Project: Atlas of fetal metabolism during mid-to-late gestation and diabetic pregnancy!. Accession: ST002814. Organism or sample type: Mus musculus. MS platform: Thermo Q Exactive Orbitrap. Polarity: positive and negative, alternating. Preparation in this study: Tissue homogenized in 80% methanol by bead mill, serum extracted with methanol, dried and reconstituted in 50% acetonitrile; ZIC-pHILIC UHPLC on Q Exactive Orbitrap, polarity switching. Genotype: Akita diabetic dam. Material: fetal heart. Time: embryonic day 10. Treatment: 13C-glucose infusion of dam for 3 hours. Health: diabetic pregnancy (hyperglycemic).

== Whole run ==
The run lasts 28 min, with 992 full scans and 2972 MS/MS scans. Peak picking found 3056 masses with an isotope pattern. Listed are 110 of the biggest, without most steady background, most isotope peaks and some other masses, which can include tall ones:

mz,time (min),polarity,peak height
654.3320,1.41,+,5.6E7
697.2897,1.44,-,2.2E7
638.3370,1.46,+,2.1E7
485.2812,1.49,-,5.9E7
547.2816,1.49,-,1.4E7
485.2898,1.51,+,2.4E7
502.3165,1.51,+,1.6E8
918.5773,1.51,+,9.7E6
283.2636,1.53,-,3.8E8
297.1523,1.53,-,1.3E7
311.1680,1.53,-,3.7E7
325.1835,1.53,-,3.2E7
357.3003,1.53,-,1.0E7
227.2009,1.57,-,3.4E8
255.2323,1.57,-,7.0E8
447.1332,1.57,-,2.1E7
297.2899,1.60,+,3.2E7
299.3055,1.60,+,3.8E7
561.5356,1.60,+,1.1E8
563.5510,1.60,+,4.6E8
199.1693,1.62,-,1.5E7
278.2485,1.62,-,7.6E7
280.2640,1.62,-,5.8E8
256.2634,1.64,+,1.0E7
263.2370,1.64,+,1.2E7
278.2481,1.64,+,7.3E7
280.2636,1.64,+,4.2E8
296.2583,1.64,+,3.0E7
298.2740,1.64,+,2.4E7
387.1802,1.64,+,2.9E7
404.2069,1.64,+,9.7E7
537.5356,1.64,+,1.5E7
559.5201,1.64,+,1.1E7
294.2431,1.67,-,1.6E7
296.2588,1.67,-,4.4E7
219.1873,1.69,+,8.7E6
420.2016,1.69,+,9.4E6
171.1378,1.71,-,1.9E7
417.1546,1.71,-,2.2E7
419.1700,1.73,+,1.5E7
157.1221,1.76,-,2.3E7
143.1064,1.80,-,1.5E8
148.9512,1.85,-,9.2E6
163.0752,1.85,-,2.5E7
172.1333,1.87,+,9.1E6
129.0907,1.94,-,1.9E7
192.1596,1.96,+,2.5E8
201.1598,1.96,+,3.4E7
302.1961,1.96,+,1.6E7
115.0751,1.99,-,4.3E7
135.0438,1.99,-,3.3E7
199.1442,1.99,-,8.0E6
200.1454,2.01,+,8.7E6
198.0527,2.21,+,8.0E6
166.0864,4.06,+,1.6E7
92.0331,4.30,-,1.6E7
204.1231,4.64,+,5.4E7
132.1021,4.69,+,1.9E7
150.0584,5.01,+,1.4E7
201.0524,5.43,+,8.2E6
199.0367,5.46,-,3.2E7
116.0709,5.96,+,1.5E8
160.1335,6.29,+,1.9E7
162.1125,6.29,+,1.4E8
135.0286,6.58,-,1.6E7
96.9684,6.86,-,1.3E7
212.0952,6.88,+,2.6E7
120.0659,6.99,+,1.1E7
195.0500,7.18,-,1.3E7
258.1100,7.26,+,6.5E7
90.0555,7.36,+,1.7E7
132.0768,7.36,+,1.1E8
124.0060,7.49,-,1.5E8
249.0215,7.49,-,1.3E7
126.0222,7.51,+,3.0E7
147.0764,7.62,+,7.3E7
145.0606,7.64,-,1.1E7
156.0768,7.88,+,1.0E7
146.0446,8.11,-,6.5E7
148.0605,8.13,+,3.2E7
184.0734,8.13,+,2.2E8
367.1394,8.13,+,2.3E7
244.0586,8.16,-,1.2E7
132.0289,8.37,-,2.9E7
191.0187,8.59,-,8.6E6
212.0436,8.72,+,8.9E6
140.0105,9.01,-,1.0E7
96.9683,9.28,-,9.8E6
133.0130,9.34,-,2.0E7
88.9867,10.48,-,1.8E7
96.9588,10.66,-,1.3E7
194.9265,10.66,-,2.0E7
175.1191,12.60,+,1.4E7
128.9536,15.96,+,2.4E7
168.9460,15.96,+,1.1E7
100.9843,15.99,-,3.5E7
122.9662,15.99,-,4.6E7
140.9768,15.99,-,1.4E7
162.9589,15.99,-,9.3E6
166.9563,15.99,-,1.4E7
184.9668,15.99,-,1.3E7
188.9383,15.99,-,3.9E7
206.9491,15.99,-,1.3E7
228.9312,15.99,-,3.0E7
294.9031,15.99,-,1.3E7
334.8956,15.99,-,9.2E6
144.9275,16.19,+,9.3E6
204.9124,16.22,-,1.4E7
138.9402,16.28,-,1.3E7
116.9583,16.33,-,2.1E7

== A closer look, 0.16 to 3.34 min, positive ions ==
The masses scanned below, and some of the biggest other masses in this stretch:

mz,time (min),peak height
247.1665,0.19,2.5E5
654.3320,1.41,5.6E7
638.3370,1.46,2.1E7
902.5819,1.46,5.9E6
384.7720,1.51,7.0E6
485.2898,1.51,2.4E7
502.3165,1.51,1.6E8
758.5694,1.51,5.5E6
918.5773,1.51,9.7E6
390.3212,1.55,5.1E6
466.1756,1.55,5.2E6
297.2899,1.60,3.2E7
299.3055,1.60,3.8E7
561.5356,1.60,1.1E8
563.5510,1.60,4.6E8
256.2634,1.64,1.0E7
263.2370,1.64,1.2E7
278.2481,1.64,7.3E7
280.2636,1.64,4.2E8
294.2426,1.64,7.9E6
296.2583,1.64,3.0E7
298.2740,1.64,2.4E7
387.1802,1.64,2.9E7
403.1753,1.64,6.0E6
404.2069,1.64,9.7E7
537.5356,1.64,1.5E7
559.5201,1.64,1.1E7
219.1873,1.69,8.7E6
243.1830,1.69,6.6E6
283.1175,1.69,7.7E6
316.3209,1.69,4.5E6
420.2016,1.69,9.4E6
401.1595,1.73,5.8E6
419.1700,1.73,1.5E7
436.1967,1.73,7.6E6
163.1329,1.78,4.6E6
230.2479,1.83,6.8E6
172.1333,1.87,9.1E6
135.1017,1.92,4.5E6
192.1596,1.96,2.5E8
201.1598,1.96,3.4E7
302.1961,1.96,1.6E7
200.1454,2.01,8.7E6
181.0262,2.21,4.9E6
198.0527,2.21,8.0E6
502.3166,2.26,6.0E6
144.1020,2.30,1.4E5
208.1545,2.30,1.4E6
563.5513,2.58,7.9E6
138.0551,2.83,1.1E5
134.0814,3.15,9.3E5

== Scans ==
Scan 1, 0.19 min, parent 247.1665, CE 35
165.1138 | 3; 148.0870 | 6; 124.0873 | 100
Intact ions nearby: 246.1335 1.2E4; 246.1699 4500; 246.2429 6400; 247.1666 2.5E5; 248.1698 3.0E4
The ion is C12H19N6+. Another ion of the same compound would help confirm this.
Peak formulas, by exact mass:
  148.0870 = C8H10N3+ (loss of C4H9N3)
  124.0873 = C6H10N3+ (loss of C6H9N3)

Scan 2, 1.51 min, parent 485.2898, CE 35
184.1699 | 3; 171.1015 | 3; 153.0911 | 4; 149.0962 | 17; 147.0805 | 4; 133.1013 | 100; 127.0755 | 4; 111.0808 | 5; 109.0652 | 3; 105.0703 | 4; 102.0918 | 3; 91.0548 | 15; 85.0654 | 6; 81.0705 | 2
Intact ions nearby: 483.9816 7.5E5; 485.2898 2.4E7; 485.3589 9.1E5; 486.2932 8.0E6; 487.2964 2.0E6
Level 3: C29H40O6 | [M+H]+ | CCCc1ccc(C2OC(C(O)CO)C3OC(c4ccc(CCC)cc4)OC(CCC)C3O2)cc1 or isomer. Class: Benzenoids > Benzene and substituted derivatives.
Peak formulas, by exact mass:
  153.0911 = C9H13O2+
  149.0962 = C10H13O+
  147.0805 = C10H11O+
  133.1013 = C10H13+
  111.0808 = C7H11O+
  105.0703 = C8H9+
  91.0548 = C7H7+

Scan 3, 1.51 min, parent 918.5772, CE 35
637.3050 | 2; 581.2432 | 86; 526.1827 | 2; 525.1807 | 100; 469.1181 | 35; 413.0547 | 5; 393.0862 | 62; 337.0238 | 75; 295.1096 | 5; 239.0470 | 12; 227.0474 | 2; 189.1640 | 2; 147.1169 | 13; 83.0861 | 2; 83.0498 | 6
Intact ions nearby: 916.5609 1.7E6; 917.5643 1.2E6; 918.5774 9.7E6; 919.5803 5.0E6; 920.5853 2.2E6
By mass alone: 147.1169 C11H15+, 83.0498 C5H7O+.

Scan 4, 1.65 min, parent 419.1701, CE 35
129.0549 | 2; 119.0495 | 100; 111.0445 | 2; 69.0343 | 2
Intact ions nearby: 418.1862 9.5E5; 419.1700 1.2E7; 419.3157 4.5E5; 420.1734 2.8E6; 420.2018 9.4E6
The ion is C22H27O8+. Likely class: Benzene and substituted derivatives.
Chance of each structure for C22H26O8 [M+H]+:
  14% Cc1ccc(C(=O)OCC(O)C(O)C(O)C(O)COC(=O)c2ccc(C)cc2)cc1 (in silico)
  86% not listed
Peak formulas, by exact mass:
  119.0495 = C8H7O+

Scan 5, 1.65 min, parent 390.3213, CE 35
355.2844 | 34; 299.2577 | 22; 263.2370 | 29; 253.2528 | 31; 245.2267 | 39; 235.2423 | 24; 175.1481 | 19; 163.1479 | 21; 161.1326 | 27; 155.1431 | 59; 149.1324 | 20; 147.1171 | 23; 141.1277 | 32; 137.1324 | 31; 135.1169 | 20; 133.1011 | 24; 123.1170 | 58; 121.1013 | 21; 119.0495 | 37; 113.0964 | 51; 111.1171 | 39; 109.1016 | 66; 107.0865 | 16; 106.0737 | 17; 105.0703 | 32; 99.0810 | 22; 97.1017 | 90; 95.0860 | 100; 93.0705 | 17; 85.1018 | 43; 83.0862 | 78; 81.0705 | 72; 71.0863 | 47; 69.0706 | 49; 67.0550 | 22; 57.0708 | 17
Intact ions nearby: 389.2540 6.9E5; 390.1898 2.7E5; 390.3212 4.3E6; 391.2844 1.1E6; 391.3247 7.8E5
The ion is C21H44NO5+.
Peak formulas, by exact mass:
  355.2844 = C21H39O4+ (loss of H2O + NH3)
  299.2577 = C18H35O3+ (loss of C3H9NO2)
  263.2370 = C18H31O+
  253.2528 = C17H33O+ (loss of C4H11NO4)
  245.2267 = C18H29+
  175.1481 = C13H19+
  163.1479 = C12H19+
  161.1326 = C12H17+
  155.1431 = C10H19O+
  149.1324 = C11H17+
  147.1171 = C11H15+
  141.1277 = C9H17O+
  137.1324 = C10H17+
  135.1169 = C10H15+
  133.1011 = C10H13+
  123.1170 = C9H15+
  121.1013 = C9H13+
  119.0495 = C8H7O+
  113.0964 = C7H13O+
  111.1171 = C8H15+
  109.1016 = C8H13+
  107.0865 = C8H11+
  105.0703 = C8H9+
  99.0810 = C6H11O+
  97.1017 = C7H13+
  95.0860 = C7H11+
  93.0705 = C7H9+
  85.1018 = C6H13+
  83.0862 = C6H11+
  81.0705 = C6H9+
  71.0863 = C5H11+
  69.0706 = C5H9+
  67.0550 = C5H7+
  57.0708 = C4H9+

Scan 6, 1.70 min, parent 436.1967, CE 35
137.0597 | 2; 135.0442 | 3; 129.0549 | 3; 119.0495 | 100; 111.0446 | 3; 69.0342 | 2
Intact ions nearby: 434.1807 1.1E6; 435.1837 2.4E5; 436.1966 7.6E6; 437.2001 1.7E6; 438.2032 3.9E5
Ion C22H30NO8+, likely [M+NH4]+ of C22H26O8; structure open.
Peak formulas, by exact mass:
  119.0495 = C8H7O+

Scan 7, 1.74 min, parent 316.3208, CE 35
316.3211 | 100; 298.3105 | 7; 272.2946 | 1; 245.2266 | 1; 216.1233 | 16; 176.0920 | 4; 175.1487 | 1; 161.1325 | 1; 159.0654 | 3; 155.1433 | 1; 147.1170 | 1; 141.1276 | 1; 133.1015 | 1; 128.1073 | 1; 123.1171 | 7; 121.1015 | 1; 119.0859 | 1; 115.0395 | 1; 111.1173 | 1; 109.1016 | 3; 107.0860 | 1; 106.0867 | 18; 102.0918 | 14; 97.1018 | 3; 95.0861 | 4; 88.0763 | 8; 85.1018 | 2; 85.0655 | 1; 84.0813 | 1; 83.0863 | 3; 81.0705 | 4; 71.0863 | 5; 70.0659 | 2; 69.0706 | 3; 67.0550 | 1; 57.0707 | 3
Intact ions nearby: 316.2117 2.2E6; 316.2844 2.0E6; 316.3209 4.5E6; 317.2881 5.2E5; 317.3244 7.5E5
The ion is C19H42NO2+.
Peak formulas, by exact mass:
  316.3211 = precursor
  298.3105 = C19H40NO+ (loss of H2O)
  272.2946 = C17H38NO+ (loss of C2H4O)
  155.1433 = C10H19O+
  141.1276 = C9H17O+
  123.1171 = C9H15+
  121.1015 = C9H13+
  111.1173 = C8H15+
  109.1016 = C8H13+
  107.0860 = C8H11+
  97.1018 = C7H13+
  95.0861 = C7H11+
  85.1018 = C6H13+
  85.0655 = C5H9O+
  83.0863 = C6H11+
  81.0705 = C6H9+
  71.0863 = C5H11+
  69.0706 = C5H9+
  67.0550 = C5H7+
  57.0707 = C4H9+

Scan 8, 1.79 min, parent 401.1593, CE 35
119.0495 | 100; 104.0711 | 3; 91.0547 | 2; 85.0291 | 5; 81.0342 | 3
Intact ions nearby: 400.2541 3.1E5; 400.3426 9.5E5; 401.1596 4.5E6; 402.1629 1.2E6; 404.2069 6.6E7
Ion C22H25O7+, likely [M+H]+ of C22H24O7; structure open. Likely class: Benzene and substituted derivatives.
Peak formulas, by exact mass:
  119.0495 = C8H7O+
  85.0291 = C4H5O2+

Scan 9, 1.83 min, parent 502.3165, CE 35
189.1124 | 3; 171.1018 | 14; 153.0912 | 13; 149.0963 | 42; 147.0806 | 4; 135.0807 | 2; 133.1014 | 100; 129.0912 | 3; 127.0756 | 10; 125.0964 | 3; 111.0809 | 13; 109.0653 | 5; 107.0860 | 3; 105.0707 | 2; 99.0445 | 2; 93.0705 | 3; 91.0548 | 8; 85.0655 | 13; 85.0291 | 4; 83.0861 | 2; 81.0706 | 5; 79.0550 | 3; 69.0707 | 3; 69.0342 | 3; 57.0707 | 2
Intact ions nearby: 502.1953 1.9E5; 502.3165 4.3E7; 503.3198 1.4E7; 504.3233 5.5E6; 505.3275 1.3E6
This mass peaks at the same time as that of scan 2, and the two masses fit one molecule, C29H40O6, as [M+H]+ there and [M+NH4]+ here. C29H40O6, [M+NH4]+: C(CC)c1ccc(C2OC(CCC)C3OC(c4ccc(CCC)cc4)OC(C(O)CO)C3O2)cc1 or an isomer (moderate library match). Class: Benzenoids / Benzene and substituted derivatives.
Peak formulas, by exact mass:
  189.1124 = C9H17O4+
  171.1018 = C9H15O3+
  153.0912 = C9H13O2+
  149.0963 = C10H13O+
  147.0806 = C10H11O+
  133.1014 = C10H13+
  109.0653 = C7H9O+
  105.0707 = C8H9+
  91.0548 = C7H7+
  85.0655 = C5H9O+
  79.0550 = C6H7+

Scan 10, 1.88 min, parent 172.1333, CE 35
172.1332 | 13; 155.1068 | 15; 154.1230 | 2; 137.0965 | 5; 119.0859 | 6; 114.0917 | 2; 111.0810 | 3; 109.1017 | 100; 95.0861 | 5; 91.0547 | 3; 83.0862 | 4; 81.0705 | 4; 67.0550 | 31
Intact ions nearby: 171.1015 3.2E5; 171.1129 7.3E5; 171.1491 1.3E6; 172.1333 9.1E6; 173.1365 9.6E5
The ion is C9H18NO2+.
Peak formulas, by exact mass:
  172.1332 = precursor
  155.1068 = C9H15O2+ (loss of NH3)
  137.0965 = C9H13O+ (loss of H2O + NH3)
  119.0859 = C9H11+ (loss of 2 H2O + NH3)
  109.1017 = C8H13+ (loss of CH5NO2)
  95.0861 = C7H11+ (loss of C2H7NO2)
  83.0862 = C6H11+ (loss of C3H7NO2)
  67.0550 = C5H7+ (loss of C4H11NO2)

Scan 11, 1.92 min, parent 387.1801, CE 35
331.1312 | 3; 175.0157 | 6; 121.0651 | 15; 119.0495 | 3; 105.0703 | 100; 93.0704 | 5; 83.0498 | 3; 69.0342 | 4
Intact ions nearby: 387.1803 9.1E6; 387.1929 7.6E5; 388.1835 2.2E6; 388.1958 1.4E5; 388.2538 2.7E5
Ion C22H27O6+, likely [M+H]+ of C22H26O6; structure open.
Chance of each structure for C22H26O6 [M+H]+:
  51% Cc1ccc(C2OC3COC(c4ccc(C)cc4)OC3C(C(O)CO)O2)cc1
  5% Cc1ccc(C2OCC(C3OC(c4ccc(C)cc4)OC3C(O)CO)O2)cc1
  4% Cc1ccc(C2OCC(C(O)C(O)C3COC(c4ccc(C)cc4)O3)O2)cc1
  40% not listed
Peak formulas, by exact mass:
  121.0651 = C8H9O+
  105.0703 = C8H9+
  93.0704 = C7H9+

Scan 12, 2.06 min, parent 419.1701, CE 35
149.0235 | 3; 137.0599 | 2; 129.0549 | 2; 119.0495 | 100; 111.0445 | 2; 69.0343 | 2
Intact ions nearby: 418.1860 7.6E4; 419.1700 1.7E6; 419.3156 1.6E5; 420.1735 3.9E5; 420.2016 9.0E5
This mass peaks at the same time as that of scan 6, and the two masses fit one molecule, C22H26O8, as [M+NH4]+ there and [M+H]+ here. That would make the ion C22H27O8+.
Chance of each structure for C22H26O8 [M+H]+:
  14% Cc1ccc(C(=O)OCC(O)C(O)C(O)C(O)COC(=O)c2ccc(C)cc2)cc1 (in silico)
  86% not listed
Peak formulas, by exact mass:
  119.0495 = C8H7O+

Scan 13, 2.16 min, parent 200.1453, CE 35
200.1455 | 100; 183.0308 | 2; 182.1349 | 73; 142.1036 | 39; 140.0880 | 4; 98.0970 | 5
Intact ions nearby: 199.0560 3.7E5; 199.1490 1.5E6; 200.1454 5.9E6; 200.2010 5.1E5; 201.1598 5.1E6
Putatively Triisopropanolamine borate (C9H18BNO3, [M+H]+): CC1CN2CC(C)OB(O1)OC(C)C2

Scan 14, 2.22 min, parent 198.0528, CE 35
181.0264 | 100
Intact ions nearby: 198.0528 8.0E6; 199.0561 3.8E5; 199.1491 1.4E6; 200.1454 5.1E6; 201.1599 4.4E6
The ion is C5H13NO5P+. Likely class: Organic phosphoric acids and derivatives.
Chance of each structure for C5H9O5P [M+NH4]+:
  27% O=P12OCC(CO)(CO1)CO2
  73% not listed
Peak formulas, by exact mass:
  181.0264 = C5H10O5P+ (loss of NH3)

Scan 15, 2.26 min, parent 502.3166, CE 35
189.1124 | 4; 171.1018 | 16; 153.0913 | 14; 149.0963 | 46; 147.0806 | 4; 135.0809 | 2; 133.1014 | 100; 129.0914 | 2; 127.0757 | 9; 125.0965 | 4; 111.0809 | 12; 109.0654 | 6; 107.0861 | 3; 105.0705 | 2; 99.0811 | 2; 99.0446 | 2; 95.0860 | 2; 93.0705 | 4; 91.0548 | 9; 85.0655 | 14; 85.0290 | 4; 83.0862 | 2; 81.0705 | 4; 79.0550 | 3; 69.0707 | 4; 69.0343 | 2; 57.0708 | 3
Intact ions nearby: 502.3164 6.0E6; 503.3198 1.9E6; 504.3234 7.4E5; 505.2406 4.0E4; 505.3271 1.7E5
[M+NH4]+ of C29H40O6; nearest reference CCCc1ccc(C2OC(C(O)CO)C3OC(c4ccc(CCC)cc4)OC(CCC)C3O2)cc1, or a close isomer. Class: Benzenoids / Benzene and substituted derivatives.
Peak formulas, by exact mass:
  189.1124 = C9H17O4+
  171.1018 = C9H15O3+
  153.0913 = C9H13O2+
  149.0963 = C10H13O+
  147.0806 = C10H11O+
  133.1014 = C10H13+
  109.0654 = C7H9O+
  105.0705 = C8H9+
  91.0548 = C7H7+
  85.0655 = C5H9O+
  79.0550 = C6H7+

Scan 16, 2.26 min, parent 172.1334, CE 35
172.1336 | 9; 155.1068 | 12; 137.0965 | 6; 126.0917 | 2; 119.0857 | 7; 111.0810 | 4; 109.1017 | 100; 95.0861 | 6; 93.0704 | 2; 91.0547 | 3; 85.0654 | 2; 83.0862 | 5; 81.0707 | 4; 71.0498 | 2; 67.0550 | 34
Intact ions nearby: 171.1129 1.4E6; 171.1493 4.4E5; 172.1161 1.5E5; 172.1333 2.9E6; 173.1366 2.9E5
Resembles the [M+H]+ spectrum of FA 9:2 (m/z 155.1067); the precursor differs by +H3N. 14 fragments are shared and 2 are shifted. That gives C9H18NO2+. Reads as ammonia added, most simply the ammonium adduct of the same compound. The link is tentative.
Peak formulas, by exact mass:
  172.1336 = precursor
  155.1068 = C9H15O2+ (loss of NH3)
  137.0965 = C9H13O+ (loss of H2O + NH3)
  126.0917 = C7H12NO+ (loss of C2H6O)
  119.0857 = C9H11+ (loss of 2 H2O + NH3)
  111.0810 = C7H11O+ (loss of C2H7NO)
  109.1017 = C8H13+ (loss of CH5NO2)
  95.0861 = C7H11+ (loss of C2H7NO2)
  93.0704 = C7H9+
  91.0547 = C7H7+
  85.0654 = C5H9O+ (loss of C4H9NO)
  83.0862 = C6H11+ (loss of C3H7NO2)
  81.0707 = C6H9+ (loss of C3H9NO2)
  71.0498 = C4H7O+ (loss of C5H11NO)
  67.0550 = C5H7+ (loss of C4H11NO2)

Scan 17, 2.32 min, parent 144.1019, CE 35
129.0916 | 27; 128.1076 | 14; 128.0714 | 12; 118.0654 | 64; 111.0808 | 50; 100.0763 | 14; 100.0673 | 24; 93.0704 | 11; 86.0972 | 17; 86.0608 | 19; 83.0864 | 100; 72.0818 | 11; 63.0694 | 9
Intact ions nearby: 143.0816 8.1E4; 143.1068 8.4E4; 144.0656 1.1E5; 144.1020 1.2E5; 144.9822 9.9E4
The ion is C7H14NO2+.

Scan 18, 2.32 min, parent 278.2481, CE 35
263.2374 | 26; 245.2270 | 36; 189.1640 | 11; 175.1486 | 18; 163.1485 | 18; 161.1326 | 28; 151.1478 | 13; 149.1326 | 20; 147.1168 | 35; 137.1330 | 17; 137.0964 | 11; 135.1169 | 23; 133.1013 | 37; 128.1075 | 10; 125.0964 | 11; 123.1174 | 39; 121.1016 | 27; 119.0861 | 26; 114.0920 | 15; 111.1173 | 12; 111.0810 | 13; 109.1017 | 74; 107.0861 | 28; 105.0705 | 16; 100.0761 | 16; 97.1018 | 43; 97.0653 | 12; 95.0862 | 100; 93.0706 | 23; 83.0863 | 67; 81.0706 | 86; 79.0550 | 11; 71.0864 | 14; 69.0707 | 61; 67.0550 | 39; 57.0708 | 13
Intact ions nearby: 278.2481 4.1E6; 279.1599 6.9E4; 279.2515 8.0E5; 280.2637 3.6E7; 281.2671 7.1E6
Best ion formula, uncertain: C18H32NO+.
Peak formulas, by exact mass:
  189.1640 = C14H21+ (loss of C4H11NO)
  175.1486 = C13H19+ (loss of C5H13NO)
  163.1485 = C12H19+ (loss of C6H13NO)
  161.1326 = C12H17+ (loss of C6H15NO)
  151.1478 = C11H19+ (loss of C7H13NO)
  149.1326 = C11H17+ (loss of C7H15NO)
  147.1168 = C11H15+ (loss of C7H17NO)
  137.1330 = C10H17+ (loss of C8H15NO)
  137.0964 = C9H13O+ (loss of C9H19N)
  135.1169 = C10H15+ (loss of C8H17NO)
  133.1013 = C10H13+ (loss of C8H19NO)
  128.1075 = C7H14NO+ (loss of C11H18)
  125.0964 = C8H13O+ (loss of C10H19N)
  123.1174 = C9H15+ (loss of C9H17NO)
  121.1016 = C9H13+ (loss of C9H19NO)
  119.0861 = C9H11+ (loss of C9H21NO)
  114.0920 = C6H12NO+ (loss of C12H20)
  111.1173 = C8H15+ (loss of C10H17NO)
  111.0810 = C7H11O+ (loss of C11H21N)
  109.1017 = C8H13+ (loss of C10H19NO)
  107.0861 = C8H11+ (loss of C10H21NO)
  105.0705 = C8H9+ (loss of C10H23NO)
  100.0761 = C5H10NO+ (loss of C13H22)
  97.1018 = C7H13+ (loss of C11H19NO)
  97.0653 = C6H9O+ (loss of C12H23N)
  95.0862 = C7H11+ (loss of C11H21NO)
  93.0706 = C7H9+ (loss of C11H23NO)
  83.0863 = C6H11+ (loss of C12H21NO)
  81.0706 = C6H9+ (loss of C12H23NO)
  79.0550 = C6H7+ (loss of C12H25NO)
  71.0864 = C5H11+
  69.0707 = C5H9+
  67.0550 = C5H7+
  57.0708 = C4H9+

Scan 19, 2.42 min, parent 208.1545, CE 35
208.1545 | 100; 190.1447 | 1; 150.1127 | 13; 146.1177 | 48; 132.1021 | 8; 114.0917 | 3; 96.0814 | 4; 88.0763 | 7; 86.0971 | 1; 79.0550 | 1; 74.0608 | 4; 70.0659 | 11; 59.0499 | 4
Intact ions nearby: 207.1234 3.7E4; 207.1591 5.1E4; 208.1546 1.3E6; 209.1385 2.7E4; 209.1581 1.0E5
The ion is C9H22NO4+.
Peak formulas, by exact mass:
  208.1545 = precursor
  150.1127 = C6H16NO3+ (loss of C3H6O)
  146.1177 = C7H16NO2+ (loss of C2H6O2)
  132.1021 = C6H14NO2+ (loss of C3H8O2)
  114.0917 = C6H12NO+
  96.0814 = C6H10N+
  88.0763 = C4H10NO+ (loss of C5H12O3)
  74.0608 = C3H8NO+ (loss of C6H14O3)
  70.0659 = C4H8N+
  59.0499 = C3H7O+ (loss of C6H15NO3)

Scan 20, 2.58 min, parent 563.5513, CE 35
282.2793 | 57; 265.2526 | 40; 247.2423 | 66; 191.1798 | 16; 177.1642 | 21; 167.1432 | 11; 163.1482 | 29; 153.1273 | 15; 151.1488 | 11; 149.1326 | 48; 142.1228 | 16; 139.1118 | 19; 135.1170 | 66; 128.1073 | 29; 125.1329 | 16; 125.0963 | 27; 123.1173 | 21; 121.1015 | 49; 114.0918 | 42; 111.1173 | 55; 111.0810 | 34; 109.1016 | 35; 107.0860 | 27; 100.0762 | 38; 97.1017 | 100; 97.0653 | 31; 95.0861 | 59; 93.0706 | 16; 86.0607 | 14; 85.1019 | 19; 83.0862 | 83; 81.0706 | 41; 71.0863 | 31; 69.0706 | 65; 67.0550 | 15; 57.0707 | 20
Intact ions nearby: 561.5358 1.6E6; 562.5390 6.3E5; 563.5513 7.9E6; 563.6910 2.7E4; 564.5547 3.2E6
The ion is C36H71N2O2+.
Peak formulas, by exact mass:
  282.2793 = C18H36NO+
  265.2526 = C18H33O+
  247.2423 = C18H31+
  191.1798 = C14H23+
  177.1642 = C13H21+
  167.1432 = C11H19O+
  163.1482 = C12H19+
  153.1273 = C10H17O+
  151.1488 = C11H19+
  149.1326 = C11H17+
  142.1228 = C8H16NO+
  139.1118 = C9H15O+
  135.1170 = C10H15+
  128.1073 = C7H14NO+
  125.1329 = C9H17+
  125.0963 = C8H13O+
  123.1173 = C9H15+
  121.1015 = C9H13+
  114.0918 = C6H12NO+
  111.1173 = C8H15+
  111.0810 = C7H11O+
  109.1016 = C8H13+
  107.0860 = C8H11+
  100.0762 = C5H10NO+
  97.1017 = C7H13+
  97.0653 = C6H9O+
  95.0861 = C7H11+
  93.0706 = C7H9+
  86.0607 = C4H8NO+
  85.1019 = C6H13+
  83.0862 = C6H11+
  81.0706 = C6H9+
  71.0863 = C5H11+
  69.0706 = C5H9+
  67.0550 = C5H7+
  57.0707 = C4H9+

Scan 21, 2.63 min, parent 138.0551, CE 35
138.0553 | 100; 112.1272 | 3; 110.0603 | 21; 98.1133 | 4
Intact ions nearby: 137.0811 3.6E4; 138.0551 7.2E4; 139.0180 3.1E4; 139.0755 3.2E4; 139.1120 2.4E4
The ion is C7H8NO2+.
Peak formulas, by exact mass:
  138.0553 = precursor
  110.0603 = C6H8NO+ (loss of CO)

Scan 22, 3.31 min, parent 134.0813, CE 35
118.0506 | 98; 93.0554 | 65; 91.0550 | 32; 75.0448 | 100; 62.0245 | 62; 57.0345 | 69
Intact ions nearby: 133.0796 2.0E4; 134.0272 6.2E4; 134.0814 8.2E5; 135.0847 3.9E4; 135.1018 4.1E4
The ion is C5H12NO3+.
Peak formulas, by exact mass:
  118.0506 = C4H8NO3+ (loss of CH4)
  93.0554 = C3H9O3+ (loss of C2H3N)
  75.0448 = C3H7O2+ (loss of C2H5NO)
  62.0245 = CH4NO2+ (loss of C4H8O)
  57.0345 = C3H5O+ (loss of C2H7NO2)

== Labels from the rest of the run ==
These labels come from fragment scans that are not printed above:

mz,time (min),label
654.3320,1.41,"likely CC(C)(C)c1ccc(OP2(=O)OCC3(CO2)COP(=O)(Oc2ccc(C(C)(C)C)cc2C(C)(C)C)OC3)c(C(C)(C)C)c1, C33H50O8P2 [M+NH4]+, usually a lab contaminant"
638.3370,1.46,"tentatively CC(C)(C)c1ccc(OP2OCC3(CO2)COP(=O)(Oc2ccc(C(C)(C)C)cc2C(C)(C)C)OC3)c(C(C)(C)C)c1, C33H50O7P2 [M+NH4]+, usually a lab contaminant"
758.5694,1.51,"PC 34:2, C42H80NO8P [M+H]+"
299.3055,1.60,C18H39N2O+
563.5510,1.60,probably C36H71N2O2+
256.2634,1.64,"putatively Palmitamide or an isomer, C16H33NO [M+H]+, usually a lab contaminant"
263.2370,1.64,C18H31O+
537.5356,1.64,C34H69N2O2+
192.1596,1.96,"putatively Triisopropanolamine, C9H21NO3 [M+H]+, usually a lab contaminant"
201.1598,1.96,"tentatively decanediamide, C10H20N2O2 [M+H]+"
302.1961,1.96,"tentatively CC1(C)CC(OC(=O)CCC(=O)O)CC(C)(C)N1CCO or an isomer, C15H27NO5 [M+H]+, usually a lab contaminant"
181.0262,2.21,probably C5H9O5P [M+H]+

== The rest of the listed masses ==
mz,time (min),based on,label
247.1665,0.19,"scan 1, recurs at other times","probably C12H19N6+ (perhaps background, or a peak's tail)"
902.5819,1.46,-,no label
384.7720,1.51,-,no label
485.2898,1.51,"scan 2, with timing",probably [M+H]+ of the molecule that gives 502.3165 (C29H40O6)
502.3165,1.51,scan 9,"tentatively CCCc1ccc(C2OC(C(O)CO)C3OC(c4ccc(CCC)cc4)OC(CCC)C3O2)cc1 or an isomer, C29H40O6 [M+NH4]+"
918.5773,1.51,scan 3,no label
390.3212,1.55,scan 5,C21H44NO5+
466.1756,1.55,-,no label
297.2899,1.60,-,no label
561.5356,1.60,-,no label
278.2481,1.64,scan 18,tentatively C18H32NO+
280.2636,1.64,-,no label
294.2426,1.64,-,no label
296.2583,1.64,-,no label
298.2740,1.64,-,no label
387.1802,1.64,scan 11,probably C22H26O6 [M+H]+
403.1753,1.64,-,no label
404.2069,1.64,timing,probably [M+NH4]+ of the molecule that gives 387.1802 (C22H26O6)
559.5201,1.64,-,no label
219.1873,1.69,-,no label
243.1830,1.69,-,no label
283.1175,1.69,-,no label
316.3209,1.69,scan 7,C19H42NO2+
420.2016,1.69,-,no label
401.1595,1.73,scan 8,probably C22H24O7 [M+H]+
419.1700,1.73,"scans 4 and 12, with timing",probably [M+H]+ of the molecule that gives 436.1967 (C22H26O8)
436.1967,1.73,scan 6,probably C22H26O8 [M+NH4]+
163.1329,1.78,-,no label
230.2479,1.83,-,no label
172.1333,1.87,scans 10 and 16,C9H18NO2+
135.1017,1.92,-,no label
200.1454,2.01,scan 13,"putatively Triisopropanolamine borate, C9H18BNO3 [M+H]+, usually a lab contaminant"
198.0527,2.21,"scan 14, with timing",probably [M+NH4]+ of the molecule that gives 181.0262 (C5H9O5P)
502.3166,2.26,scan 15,"tentatively CCCc1ccc(C2OC(C(O)CO)C3OC(c4ccc(CCC)cc4)OC(CCC)C3O2)cc1 or an isomer, C29H40O6 [M+NH4]+"
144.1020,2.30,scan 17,probably C7H14NO2+
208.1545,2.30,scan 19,C9H22NO4+
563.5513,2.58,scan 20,C36H71N2O2+
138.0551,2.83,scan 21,C7H8NO2+
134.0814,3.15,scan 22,C5H12NO3+

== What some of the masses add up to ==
- At 1.51 min, 2 masses probably come from one molecule, tentatively CCCc1ccc(C2OC(C(O)CO)C3OC(c4ccc(CCC)cc4)OC(CCC)C3O2)cc1 or an isomer (C29H40O6): 502.3165 [M+NH4]+ and 485.2898 [M+H]+.
- At 1.64 min, 2 masses probably come from one molecule, C22H26O6: 387.1802 [M+H]+ and 404.2069 [M+NH4]+.
- At 1.73 min, 2 masses probably come from one molecule, C22H26O8: 436.1967 [M+NH4]+ and 419.1700 [M+H]+.
- At 2.21 min, 2 masses probably come from one molecule, C5H9O5P: 181.0262 [M+H]+ and 198.0527 [M+NH4]+.